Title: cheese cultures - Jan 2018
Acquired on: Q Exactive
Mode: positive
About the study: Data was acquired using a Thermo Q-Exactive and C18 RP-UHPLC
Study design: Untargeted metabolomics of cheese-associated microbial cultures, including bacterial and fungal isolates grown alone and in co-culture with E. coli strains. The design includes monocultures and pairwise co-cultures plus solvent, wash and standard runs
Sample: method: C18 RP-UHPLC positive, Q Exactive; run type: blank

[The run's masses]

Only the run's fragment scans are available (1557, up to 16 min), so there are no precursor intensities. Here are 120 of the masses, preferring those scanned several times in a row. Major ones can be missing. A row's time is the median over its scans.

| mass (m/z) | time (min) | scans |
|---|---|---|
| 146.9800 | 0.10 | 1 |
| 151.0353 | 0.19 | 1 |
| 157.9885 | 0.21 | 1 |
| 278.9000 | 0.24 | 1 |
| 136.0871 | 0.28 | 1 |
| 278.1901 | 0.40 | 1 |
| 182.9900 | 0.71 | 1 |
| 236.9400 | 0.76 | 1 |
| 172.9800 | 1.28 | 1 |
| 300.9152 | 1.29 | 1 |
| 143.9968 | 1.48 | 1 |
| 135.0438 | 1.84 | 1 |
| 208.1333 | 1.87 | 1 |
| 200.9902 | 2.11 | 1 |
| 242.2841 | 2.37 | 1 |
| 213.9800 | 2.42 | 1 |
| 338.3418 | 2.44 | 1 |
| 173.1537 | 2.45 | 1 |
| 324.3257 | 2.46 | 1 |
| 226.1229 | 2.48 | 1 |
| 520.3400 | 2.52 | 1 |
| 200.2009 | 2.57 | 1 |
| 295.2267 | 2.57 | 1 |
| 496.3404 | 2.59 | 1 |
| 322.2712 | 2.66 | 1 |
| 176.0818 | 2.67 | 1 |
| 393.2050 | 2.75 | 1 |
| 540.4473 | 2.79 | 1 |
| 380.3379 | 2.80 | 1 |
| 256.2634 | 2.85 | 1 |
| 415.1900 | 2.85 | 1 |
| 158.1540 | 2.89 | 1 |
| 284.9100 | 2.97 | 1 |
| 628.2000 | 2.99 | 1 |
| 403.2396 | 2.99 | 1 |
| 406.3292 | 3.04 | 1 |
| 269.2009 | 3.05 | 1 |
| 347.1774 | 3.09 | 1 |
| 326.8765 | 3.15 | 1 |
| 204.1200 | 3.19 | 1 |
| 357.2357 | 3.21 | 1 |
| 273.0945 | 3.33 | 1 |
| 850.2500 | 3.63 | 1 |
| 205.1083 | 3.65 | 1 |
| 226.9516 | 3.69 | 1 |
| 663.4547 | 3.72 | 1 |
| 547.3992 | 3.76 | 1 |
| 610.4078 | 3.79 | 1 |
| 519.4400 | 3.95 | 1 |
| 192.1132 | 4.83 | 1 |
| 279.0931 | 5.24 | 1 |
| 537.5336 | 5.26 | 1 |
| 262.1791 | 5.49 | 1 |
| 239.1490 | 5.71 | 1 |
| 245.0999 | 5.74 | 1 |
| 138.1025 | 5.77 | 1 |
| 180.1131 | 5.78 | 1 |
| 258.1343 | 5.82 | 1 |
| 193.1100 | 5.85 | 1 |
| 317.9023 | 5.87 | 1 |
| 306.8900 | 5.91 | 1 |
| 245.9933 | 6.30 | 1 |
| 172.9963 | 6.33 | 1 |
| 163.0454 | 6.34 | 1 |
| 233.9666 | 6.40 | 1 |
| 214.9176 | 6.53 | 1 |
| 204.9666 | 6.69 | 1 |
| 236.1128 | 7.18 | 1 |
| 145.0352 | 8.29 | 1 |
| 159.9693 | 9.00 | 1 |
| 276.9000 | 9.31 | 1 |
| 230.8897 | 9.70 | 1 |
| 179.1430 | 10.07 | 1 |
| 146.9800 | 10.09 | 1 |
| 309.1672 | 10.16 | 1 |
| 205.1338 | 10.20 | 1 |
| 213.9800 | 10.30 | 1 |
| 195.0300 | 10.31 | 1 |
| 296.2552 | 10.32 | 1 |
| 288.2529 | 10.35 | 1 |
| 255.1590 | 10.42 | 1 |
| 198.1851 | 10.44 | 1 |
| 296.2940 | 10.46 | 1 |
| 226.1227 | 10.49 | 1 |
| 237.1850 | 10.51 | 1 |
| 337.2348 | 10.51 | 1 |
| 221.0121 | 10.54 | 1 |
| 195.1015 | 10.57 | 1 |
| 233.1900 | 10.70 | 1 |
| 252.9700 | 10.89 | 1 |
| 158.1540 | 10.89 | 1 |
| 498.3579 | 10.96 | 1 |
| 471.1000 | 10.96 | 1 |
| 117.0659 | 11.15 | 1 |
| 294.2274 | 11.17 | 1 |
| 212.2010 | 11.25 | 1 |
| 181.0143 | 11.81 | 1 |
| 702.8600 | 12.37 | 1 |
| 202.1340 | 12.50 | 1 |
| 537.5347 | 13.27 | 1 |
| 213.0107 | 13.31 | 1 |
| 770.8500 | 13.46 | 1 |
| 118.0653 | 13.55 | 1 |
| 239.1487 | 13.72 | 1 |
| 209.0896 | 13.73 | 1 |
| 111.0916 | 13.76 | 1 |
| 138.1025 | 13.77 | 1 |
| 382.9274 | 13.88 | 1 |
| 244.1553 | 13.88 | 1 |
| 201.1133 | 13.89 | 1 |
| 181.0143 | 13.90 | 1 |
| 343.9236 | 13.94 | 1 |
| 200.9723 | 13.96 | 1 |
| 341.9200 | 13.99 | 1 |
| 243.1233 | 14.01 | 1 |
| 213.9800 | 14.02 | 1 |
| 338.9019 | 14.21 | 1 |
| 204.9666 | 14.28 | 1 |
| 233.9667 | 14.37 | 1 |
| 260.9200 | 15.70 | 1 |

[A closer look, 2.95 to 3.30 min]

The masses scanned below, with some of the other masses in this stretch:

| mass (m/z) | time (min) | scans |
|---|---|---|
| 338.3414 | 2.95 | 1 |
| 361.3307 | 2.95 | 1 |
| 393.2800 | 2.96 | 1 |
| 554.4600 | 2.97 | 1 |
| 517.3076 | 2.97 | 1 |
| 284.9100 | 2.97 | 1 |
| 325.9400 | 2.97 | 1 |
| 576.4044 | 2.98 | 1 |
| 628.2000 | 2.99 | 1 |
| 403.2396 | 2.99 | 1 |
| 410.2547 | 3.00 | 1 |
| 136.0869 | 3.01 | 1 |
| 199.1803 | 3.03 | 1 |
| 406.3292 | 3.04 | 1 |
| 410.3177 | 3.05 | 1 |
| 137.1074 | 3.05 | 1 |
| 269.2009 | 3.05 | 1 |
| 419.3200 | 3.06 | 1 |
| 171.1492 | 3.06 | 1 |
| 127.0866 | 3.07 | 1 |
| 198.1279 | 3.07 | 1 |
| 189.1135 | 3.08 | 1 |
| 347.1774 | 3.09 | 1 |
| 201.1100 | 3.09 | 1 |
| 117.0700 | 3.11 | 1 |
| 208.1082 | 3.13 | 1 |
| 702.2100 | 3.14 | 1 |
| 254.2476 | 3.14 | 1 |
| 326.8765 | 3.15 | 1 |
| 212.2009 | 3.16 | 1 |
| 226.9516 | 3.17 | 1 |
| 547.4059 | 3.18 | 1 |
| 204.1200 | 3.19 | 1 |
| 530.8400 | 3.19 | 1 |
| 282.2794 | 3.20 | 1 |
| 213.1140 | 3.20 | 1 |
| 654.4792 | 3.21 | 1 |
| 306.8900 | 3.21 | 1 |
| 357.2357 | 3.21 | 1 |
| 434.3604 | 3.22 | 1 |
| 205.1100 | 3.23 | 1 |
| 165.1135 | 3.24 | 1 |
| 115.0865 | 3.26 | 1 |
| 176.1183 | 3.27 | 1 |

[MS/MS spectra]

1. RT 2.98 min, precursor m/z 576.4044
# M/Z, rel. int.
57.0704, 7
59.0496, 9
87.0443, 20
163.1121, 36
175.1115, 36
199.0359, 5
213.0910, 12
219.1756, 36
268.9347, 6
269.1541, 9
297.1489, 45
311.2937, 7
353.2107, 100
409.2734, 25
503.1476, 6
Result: Ion C37H54NO4+, likely [M+NH4]+ of C37H50O4; structure open.
Annotated peaks: 57.0704 = C4H9+; 59.0496 = C3H7O+; 87.0443 = C4H7O2+; 163.1121 = C11H15O+; 175.1115 = C12H15O+; 213.0910 = C14H13O2+; 269.1541 = C18H21O2+; 297.1489 = C19H21O3+; 311.2937 = C20H39O2+; 353.2107 = C23H29O3+; 409.2734 = C27H37O3+

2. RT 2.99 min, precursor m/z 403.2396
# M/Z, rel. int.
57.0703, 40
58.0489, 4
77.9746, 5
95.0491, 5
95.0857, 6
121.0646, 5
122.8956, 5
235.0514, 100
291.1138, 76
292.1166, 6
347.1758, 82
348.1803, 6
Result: Ion C24H36O3P+, likely [M+H]+ of C24H35O3P; structure open.
Possible structures for C24H35O3P [M+H]+ (probability): CC(C)(C)c1ccc(OP(O)Oc2ccc(C(C)(C)C)cc2C(C)(C)C)cc1: 0.12; CC(C)(C)c1ccc(OP(O)Oc2ccccc2C(C)(C)C)c(C(C)(C)C)c1: 0.09; CCCCOP(Oc1ccc(C(C)(C)C)cc1)Oc1ccc(C(C)(C)C)cc1 (in silico): 0.04; not listed: 0.75
Annotated peaks: 57.0703 = C4H9+; 95.0857 = C7H11+; 235.0514 = C12H12O3P+; 291.1138 = C16H20O3P+; 347.1758 = C20H28O3P+ (loss of C4H8)

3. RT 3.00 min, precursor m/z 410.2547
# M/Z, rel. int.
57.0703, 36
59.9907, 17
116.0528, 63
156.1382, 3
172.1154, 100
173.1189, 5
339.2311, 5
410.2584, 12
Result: Formula candidates: C23H40NOS2+ 0.47.

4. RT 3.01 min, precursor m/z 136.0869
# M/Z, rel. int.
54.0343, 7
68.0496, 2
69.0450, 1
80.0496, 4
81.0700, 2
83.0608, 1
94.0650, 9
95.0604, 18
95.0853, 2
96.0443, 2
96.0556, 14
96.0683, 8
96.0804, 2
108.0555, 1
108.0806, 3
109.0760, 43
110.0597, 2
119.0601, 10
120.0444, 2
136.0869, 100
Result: Ion formula C7H10N3+; adduct and structure open.
Annotated peaks: 54.0343 = C3H4N+ (loss of C4H6N2); 68.0496 = C4H6N+ (loss of C3H4N2); 80.0496 = C5H6N+ (loss of C2H4N2); 81.0700 = C6H9+ (loss of CHN3); 94.0650 = C6H8N+ (loss of CH2N2); 95.0604 = C5H7N2+ (loss of C2H3N); 96.0556 = C4H6N3+ (loss of C3H4); 96.0804 = C6H10N+ (loss of CN2); 109.0760 = C6H9N2+ (loss of HCN); 119.0601 = C7H7N2+ (loss of NH3); 136.0869 = C7H10N3+ (precursor)

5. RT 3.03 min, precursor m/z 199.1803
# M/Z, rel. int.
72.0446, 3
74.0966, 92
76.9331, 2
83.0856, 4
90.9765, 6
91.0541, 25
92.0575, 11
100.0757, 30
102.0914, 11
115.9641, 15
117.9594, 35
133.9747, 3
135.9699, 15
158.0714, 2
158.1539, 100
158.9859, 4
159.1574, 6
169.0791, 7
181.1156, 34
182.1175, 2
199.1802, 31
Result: Ion formula C11H23N2O+; adduct and structure open.
Annotated peaks: 74.0966 = C4H12N+; 91.0541 = C7H7+; 100.0757 = C5H10NO+ (loss of C6H13N); 102.0914 = C5H12NO+ (loss of C6H11N); 158.1539 = C9H20NO+ (loss of C2H3N); 199.1802 = C11H23N2O+ (precursor)

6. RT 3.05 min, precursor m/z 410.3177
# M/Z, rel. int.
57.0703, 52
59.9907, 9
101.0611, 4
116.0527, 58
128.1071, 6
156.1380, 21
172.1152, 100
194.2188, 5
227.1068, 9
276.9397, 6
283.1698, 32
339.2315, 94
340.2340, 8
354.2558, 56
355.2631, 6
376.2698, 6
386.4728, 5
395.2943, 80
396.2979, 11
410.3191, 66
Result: Mass differences fit C4H8 to 354.2558.

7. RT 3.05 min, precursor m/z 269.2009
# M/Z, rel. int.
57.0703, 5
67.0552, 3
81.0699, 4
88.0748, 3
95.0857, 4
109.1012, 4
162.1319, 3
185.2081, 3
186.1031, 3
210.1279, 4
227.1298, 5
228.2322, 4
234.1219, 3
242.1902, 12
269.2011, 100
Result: Ion formula probably C18H25N2+.
Possible structures for C18H24N2 [M+H]+ (probability): [C-]#[N+]C(C#N)=C1C2CCC(C)CC2C2CC(C)CCC12: 0.16; [C-]#[N+]C(C#N)=C1C2CC(C)CCC2C2CCC(C)CC12: 0.10; 1-(4-phenylpiperidin-1-yl)cyclohexane-1-carbonitrile, N#CC1(N2CCC(c3ccccc3)CC2)CCCCC1: 0.03; not listed: 0.71
Annotated peaks: 57.0703 = C4H9+; 81.0699 = C6H9+; 95.0857 = C7H11+; 109.1012 = C8H13+; 210.1279 = C15H16N+ (loss of C3H9N); 242.1902 = C17H24N+ (loss of HCN); 269.2011 = C18H25N2+ (precursor)

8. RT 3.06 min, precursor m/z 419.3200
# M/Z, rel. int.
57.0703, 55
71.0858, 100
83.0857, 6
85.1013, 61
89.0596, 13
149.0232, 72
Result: Formula candidates: C23H47O4S+ 0.30.

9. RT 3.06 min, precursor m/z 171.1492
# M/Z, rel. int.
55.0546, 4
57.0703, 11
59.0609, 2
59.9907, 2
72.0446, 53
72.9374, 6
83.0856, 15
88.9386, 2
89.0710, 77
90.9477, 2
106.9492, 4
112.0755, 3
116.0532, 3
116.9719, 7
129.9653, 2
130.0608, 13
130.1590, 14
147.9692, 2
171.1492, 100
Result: Ion C9H19N2O+, likely [M+H]+ of C9H18N2O; structure open.
Possible structures for C9H18N2O [M+H]+ (probability): 3-Cyclohexyl-1,1-dimethylurea, CN(C)C(=O)NC1CCCCC1: 0.27; not listed: 0.73
Annotated peaks: 55.0546 = C4H7+; 57.0703 = C4H9+; 72.0446 = C3H6NO+ (loss of C6H13N); 83.0856 = C6H11+ (loss of C3H8N2O); 89.0710 = C3H9N2O+ (loss of C6H10); 112.0755 = C6H10NO+ (loss of C3H9N); 171.1492 = C9H19N2O+ (precursor)

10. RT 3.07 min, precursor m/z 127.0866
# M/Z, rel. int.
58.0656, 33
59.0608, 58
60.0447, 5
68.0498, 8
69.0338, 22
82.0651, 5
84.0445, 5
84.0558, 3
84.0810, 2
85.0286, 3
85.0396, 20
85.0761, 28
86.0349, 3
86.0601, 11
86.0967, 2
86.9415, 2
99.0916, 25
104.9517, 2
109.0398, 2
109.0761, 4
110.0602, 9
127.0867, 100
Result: Ion formula C6H11N2O+; adduct and structure open.
Annotated peaks: 58.0656 = C3H8N+ (loss of C3H3NO); 59.0608 = C2H7N2+ (loss of C4H4O); 60.0447 = C2H6NO+ (loss of C4H5N); 68.0498 = C4H6N+ (loss of C2H5NO); 69.0338 = C4H5O+ (loss of C2H6N2); 82.0651 = C5H8N+ (loss of CH3NO); 84.0445 = C4H6NO+ (loss of C2H5N); 84.0810 = C5H10N+ (loss of HNCO); 85.0396 = C3H5N2O+ (loss of C3H6); 85.0761 = C4H9N2+ (loss of C2H2O); 86.0601 = C4H8NO+ (loss of C2H3N); 99.0916 = C5H11N2+ (loss of CO); 109.0761 = C6H9N2+ (loss of H2O); 110.0602 = C6H8NO+ (loss of NH3); 127.0867 = C6H11N2O+ (precursor)

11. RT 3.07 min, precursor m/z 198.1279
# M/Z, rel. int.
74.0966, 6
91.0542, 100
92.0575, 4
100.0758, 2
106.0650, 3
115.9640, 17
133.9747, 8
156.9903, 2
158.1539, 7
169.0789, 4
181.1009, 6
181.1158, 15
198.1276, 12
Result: Ion formula C14H16N+; adduct and structure open.
Annotated peaks: 91.0542 = C7H7+; 181.1009 = C14H13+ (loss of NH3); 198.1276 = C14H16N+ (precursor)

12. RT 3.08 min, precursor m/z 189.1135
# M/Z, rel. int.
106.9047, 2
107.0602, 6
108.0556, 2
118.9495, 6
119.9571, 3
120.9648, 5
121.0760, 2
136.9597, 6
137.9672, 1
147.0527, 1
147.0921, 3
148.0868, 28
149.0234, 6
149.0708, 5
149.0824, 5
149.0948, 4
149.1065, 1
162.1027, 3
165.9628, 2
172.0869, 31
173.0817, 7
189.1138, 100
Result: Ion formula C10H13N4+; adduct and structure open.
Annotated peaks: 107.0602 = C6H7N2+ (loss of C4H6N2); 108.0556 = C5H6N3+ (loss of C5H7N); 121.0760 = C7H9N2+ (loss of C3H4N2); 147.0921 = C9H11N2+ (loss of CH2N2); 148.0868 = C8H10N3+ (loss of C2H3N); 149.0824 = C7H9N4+ (loss of C3H4); 149.0948 = C8H11N3+•; 149.1065 = C9H13N2+ (loss of CN2); 162.1027 = C9H12N3+ (loss of HCN); 172.0869 = C10H10N3+ (loss of NH3); 173.0817 = C9H9N4+ (loss of CH4); 189.1138 = C10H13N4+ (precursor)

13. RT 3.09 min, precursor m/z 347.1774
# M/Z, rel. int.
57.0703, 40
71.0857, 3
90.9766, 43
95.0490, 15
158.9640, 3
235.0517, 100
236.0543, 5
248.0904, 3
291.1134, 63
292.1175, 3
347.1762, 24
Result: Ion C20H28O3P+, likely [M+H]+ of C20H27O3P; structure open. Likely class: Benzene and substituted derivatives.
Possible structures for C20H27O3P [M+H]+ (probability): CC(C)(C)c1ccc(O[PH](=O)Oc2ccc(C(C)(C)C)cc2)cc1 (in silico): 0.11; bis(4-butan-2-ylphenyl) hydrogen phosphite, CCC(C)c1ccc(OP(O)Oc2ccc(C(C)CC)cc2)cc1: 0.06; bis(3-tert-butylphenyl) hydrogen phosphite, CC(C)(C)c1cccc(OP(O)Oc2cccc(C(C)(C)C)c2)c1: 0.04; CC(C)(C)c1ccccc1O[PH](=O)Oc1ccccc1C(C)(C)C (in silico): 0.03; (4-tert-butylphenoxy)-(4-tert-butylphenyl)phosphinic acid, CC(C)(C)c1ccc(OP(=O)(O)c2ccc(C(C)(C)C)cc2)cc1: 0.03; not listed: 0.73
Annotated peaks: 57.0703 = C4H9+; 235.0517 = C12H12O3P+; 291.1134 = C16H20O3P+ (loss of C4H8); 347.1762 = C20H28O3P+ (precursor)

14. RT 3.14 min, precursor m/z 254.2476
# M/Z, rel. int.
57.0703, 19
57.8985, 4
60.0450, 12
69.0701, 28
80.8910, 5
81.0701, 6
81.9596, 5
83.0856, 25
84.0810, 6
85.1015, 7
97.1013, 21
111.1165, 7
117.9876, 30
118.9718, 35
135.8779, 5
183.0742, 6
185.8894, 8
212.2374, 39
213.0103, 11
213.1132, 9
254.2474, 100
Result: Ion formula C16H32NO+; adduct and structure open.
Possible structures (probability): N-(3-hydroxytetradecan-2-yl)acetamide, CCCCCCCCCCCC(O)C(C)NC(C)=O as [M+H-H2O]+: 0.24; N-[(Z)-tetradec-9-enyl]acetamide, CCCCC=CCCCCCCCCNC(C)=O as [M+H]+: 0.15; not listed: 0.61
Annotated peaks: 57.0703 = C4H9+; 60.0450 = C2H6NO+; 69.0701 = C5H9+; 81.0701 = C6H9+; 83.0856 = C6H11+; 84.0810 = C5H10N+; 85.1015 = C6H13+; 97.1013 = C7H13+; 111.1165 = C8H15+; 212.2374 = C14H30N+ (loss of C2H2O); 254.2474 = C16H32NO+ (precursor)

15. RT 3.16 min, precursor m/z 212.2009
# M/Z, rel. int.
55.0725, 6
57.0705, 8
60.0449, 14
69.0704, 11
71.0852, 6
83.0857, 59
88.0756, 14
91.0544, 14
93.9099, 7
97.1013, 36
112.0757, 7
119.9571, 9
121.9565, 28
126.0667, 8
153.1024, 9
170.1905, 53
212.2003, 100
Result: Ion formula C13H26NO+; adduct and structure open.
Annotated peaks: 57.0705 = C4H9+; 60.0449 = C2H6NO+; 69.0704 = C5H9+; 71.0852 = C5H11+; 83.0857 = C6H11+; 88.0756 = C4H10NO+; 91.0544 = C7H7+; 97.1013 = C7H13+; 112.0757 = C6H10NO+; 170.1905 = C11H24N+ (loss of C2H2O); 212.2003 = C13H26NO+ (precursor)

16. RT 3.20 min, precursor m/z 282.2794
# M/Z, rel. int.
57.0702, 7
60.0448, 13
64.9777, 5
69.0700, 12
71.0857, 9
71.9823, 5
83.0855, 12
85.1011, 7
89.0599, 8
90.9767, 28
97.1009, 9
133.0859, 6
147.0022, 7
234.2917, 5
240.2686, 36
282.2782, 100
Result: Ion formula C18H36NO+; adduct and structure open.
Possible structures (probability): CCCCCCC=CCCCCCCCCNC(C)=O as [M+H]+ (in silico): 0.13; N-[(2S,3R)-3-hydroxyhexadecan-2-yl]acetamide, CCCCCCCCCCCCCC(O)C(C)NC(C)=O as [M+H-H2O]+: 0.08; not listed: 0.79
Annotated peaks: 57.0702 = C4H9+; 60.0448 = C2H6NO+; 69.0700 = C5H9+; 71.0857 = C5H11+; 83.0855 = C6H11+; 85.1011 = C6H13+; 97.1009 = C7H13+; 240.2686 = C16H34N+ (loss of C2H2O); 282.2782 = C18H36NO+ (precursor)

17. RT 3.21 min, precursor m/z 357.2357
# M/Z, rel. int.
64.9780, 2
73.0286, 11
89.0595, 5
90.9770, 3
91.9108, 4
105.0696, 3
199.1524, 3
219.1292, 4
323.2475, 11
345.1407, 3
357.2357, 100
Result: Mass differences fit H2S to 323.2475.

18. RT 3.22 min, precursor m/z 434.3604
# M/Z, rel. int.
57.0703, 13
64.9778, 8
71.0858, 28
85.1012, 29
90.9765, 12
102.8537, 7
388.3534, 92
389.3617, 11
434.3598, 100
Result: Mass differences fit CH2O2 to 388.3534. Formula candidates: C22H48N3O5+ 0.19.

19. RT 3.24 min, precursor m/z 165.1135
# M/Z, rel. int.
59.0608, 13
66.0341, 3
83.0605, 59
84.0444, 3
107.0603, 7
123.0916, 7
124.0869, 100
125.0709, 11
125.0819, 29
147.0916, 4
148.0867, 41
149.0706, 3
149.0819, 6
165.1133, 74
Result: Ion formula C8H13N4+; adduct and structure open.
Annotated peaks: 59.0608 = C2H7N2+; 83.0605 = C4H7N2+ (loss of C4H6N2); 107.0603 = C6H7N2+ (loss of C2H6N2); 123.0916 = C7H11N2+ (loss of CH2N2); 124.0869 = C6H10N3+ (loss of C2H3N); 125.0819 = C5H9N4+ (loss of C3H4); 148.0867 = C8H10N3+ (loss of NH3); 149.0819 = C7H9N4+ (loss of CH4); 165.1133 = C8H13N4+ (precursor)

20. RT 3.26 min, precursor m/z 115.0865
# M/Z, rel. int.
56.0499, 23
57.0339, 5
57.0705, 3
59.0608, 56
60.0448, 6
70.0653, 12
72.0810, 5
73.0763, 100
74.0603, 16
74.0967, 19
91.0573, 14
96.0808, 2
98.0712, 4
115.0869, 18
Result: Ion C5H11N2O+, likely [M+H]+ of C5H10N2O; structure open.
Annotated peaks: 56.0499 = C3H6N+ (loss of C2H5NO); 57.0339 = C3H5O+ (loss of C2H6N2); 59.0608 = C2H7N2+ (loss of C3H4O); 60.0448 = C2H6NO+ (loss of C3H5N); 70.0653 = C4H8N+ (loss of CH3NO); 72.0810 = C4H10N+ (loss of HNCO); 73.0763 = C3H9N2+ (loss of C2H2O); 74.0603 = C3H8NO+ (loss of C2H3N); 115.0869 = C5H11N2O+ (precursor)

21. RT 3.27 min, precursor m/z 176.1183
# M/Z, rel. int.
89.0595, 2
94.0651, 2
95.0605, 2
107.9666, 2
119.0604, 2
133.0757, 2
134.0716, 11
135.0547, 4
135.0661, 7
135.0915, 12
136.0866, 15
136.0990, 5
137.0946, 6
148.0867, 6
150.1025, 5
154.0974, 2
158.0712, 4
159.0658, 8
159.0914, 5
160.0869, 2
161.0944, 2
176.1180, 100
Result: Ion formula C10H14N3+; adduct and structure open.
Annotated peaks: 94.0651 = C6H8N+ (loss of C4H6N2); 95.0605 = C5H7N2+ (loss of C5H7N); 119.0604 = C7H7N2+ (loss of C3H7N); 133.0757 = C8H9N2+ (loss of C2H5N); 134.0716 = C7H8N3+ (loss of C3H6); 135.0915 = C8H11N2+ (loss of C2H3N); 136.0866 = C7H10N3+ (loss of C3H4); 136.0990 = C8H12N2+•; 137.0946 = C7H11N3+•; 148.0867 = C8H10N3+ (loss of C2H4); 150.1025 = C8H12N3+ (loss of C2H2); 159.0914 = C10H11N2+ (loss of NH3); 160.0869 = C9H10N3+ (loss of CH4); 161.0944 = C9H11N3+•; 176.1180 = C10H14N3+ (precursor)

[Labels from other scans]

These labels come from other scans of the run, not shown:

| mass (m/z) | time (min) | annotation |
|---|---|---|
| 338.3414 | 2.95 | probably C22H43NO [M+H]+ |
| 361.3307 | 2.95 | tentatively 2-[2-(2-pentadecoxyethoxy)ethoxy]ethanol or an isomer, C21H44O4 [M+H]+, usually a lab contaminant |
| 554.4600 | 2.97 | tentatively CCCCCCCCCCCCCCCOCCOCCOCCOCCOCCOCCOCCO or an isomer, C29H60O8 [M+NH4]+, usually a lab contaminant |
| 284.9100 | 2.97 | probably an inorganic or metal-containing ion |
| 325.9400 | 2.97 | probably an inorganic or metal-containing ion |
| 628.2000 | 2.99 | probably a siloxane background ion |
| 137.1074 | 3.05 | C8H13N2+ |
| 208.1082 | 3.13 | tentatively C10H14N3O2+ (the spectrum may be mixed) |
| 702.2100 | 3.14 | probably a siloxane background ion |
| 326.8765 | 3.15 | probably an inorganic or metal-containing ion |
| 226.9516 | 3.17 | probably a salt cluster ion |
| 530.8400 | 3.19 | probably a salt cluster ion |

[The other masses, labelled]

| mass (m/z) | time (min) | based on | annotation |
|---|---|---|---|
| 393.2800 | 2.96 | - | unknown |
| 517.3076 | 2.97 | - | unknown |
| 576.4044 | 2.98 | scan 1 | probably C37H50O4 [M+NH4]+ |
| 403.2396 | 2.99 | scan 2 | probably C24H35O3P [M+H]+ |
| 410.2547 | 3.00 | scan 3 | unknown |
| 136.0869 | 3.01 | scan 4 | C7H10N3+ |
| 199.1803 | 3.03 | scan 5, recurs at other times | C11H23N2O+ (perhaps background, or a peak's tail) |
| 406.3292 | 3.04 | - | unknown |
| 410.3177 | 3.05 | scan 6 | unknown |
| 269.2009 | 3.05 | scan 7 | tentatively C18H25N2+ |
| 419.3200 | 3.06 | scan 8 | unknown |
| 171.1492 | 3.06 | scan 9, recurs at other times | probably C9H18N2O [M+H]+ (perhaps background, or a peak's tail) |
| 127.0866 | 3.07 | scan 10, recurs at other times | C6H11N2O+ (perhaps background, or a peak's tail) |
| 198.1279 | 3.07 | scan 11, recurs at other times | C14H16N+ (perhaps background, or a peak's tail) |
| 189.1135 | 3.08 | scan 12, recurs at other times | C10H13N4+ (perhaps background, or a peak's tail) |
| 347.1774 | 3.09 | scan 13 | probably C20H27O3P [M+H]+ |
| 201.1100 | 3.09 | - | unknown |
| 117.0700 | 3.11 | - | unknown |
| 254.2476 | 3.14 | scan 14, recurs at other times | C16H32NO+ (perhaps background, or a peak's tail) |
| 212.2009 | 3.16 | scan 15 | C13H26NO+ |
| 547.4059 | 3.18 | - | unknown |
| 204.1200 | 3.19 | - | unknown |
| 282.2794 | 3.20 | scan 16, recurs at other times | C18H36NO+ (perhaps background, or a peak's tail) |
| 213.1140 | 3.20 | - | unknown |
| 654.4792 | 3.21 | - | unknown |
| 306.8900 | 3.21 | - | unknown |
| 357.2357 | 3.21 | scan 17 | unknown |
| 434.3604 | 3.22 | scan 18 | unknown |
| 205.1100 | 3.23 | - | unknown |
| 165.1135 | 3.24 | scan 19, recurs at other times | C8H13N4+ (perhaps background, or a peak's tail) |
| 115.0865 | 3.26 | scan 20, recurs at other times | probably C5H10N2O [M+H]+ (perhaps background, or a peak's tail) |
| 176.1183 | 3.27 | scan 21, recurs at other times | C10H14N3+ (perhaps background, or a peak's tail) |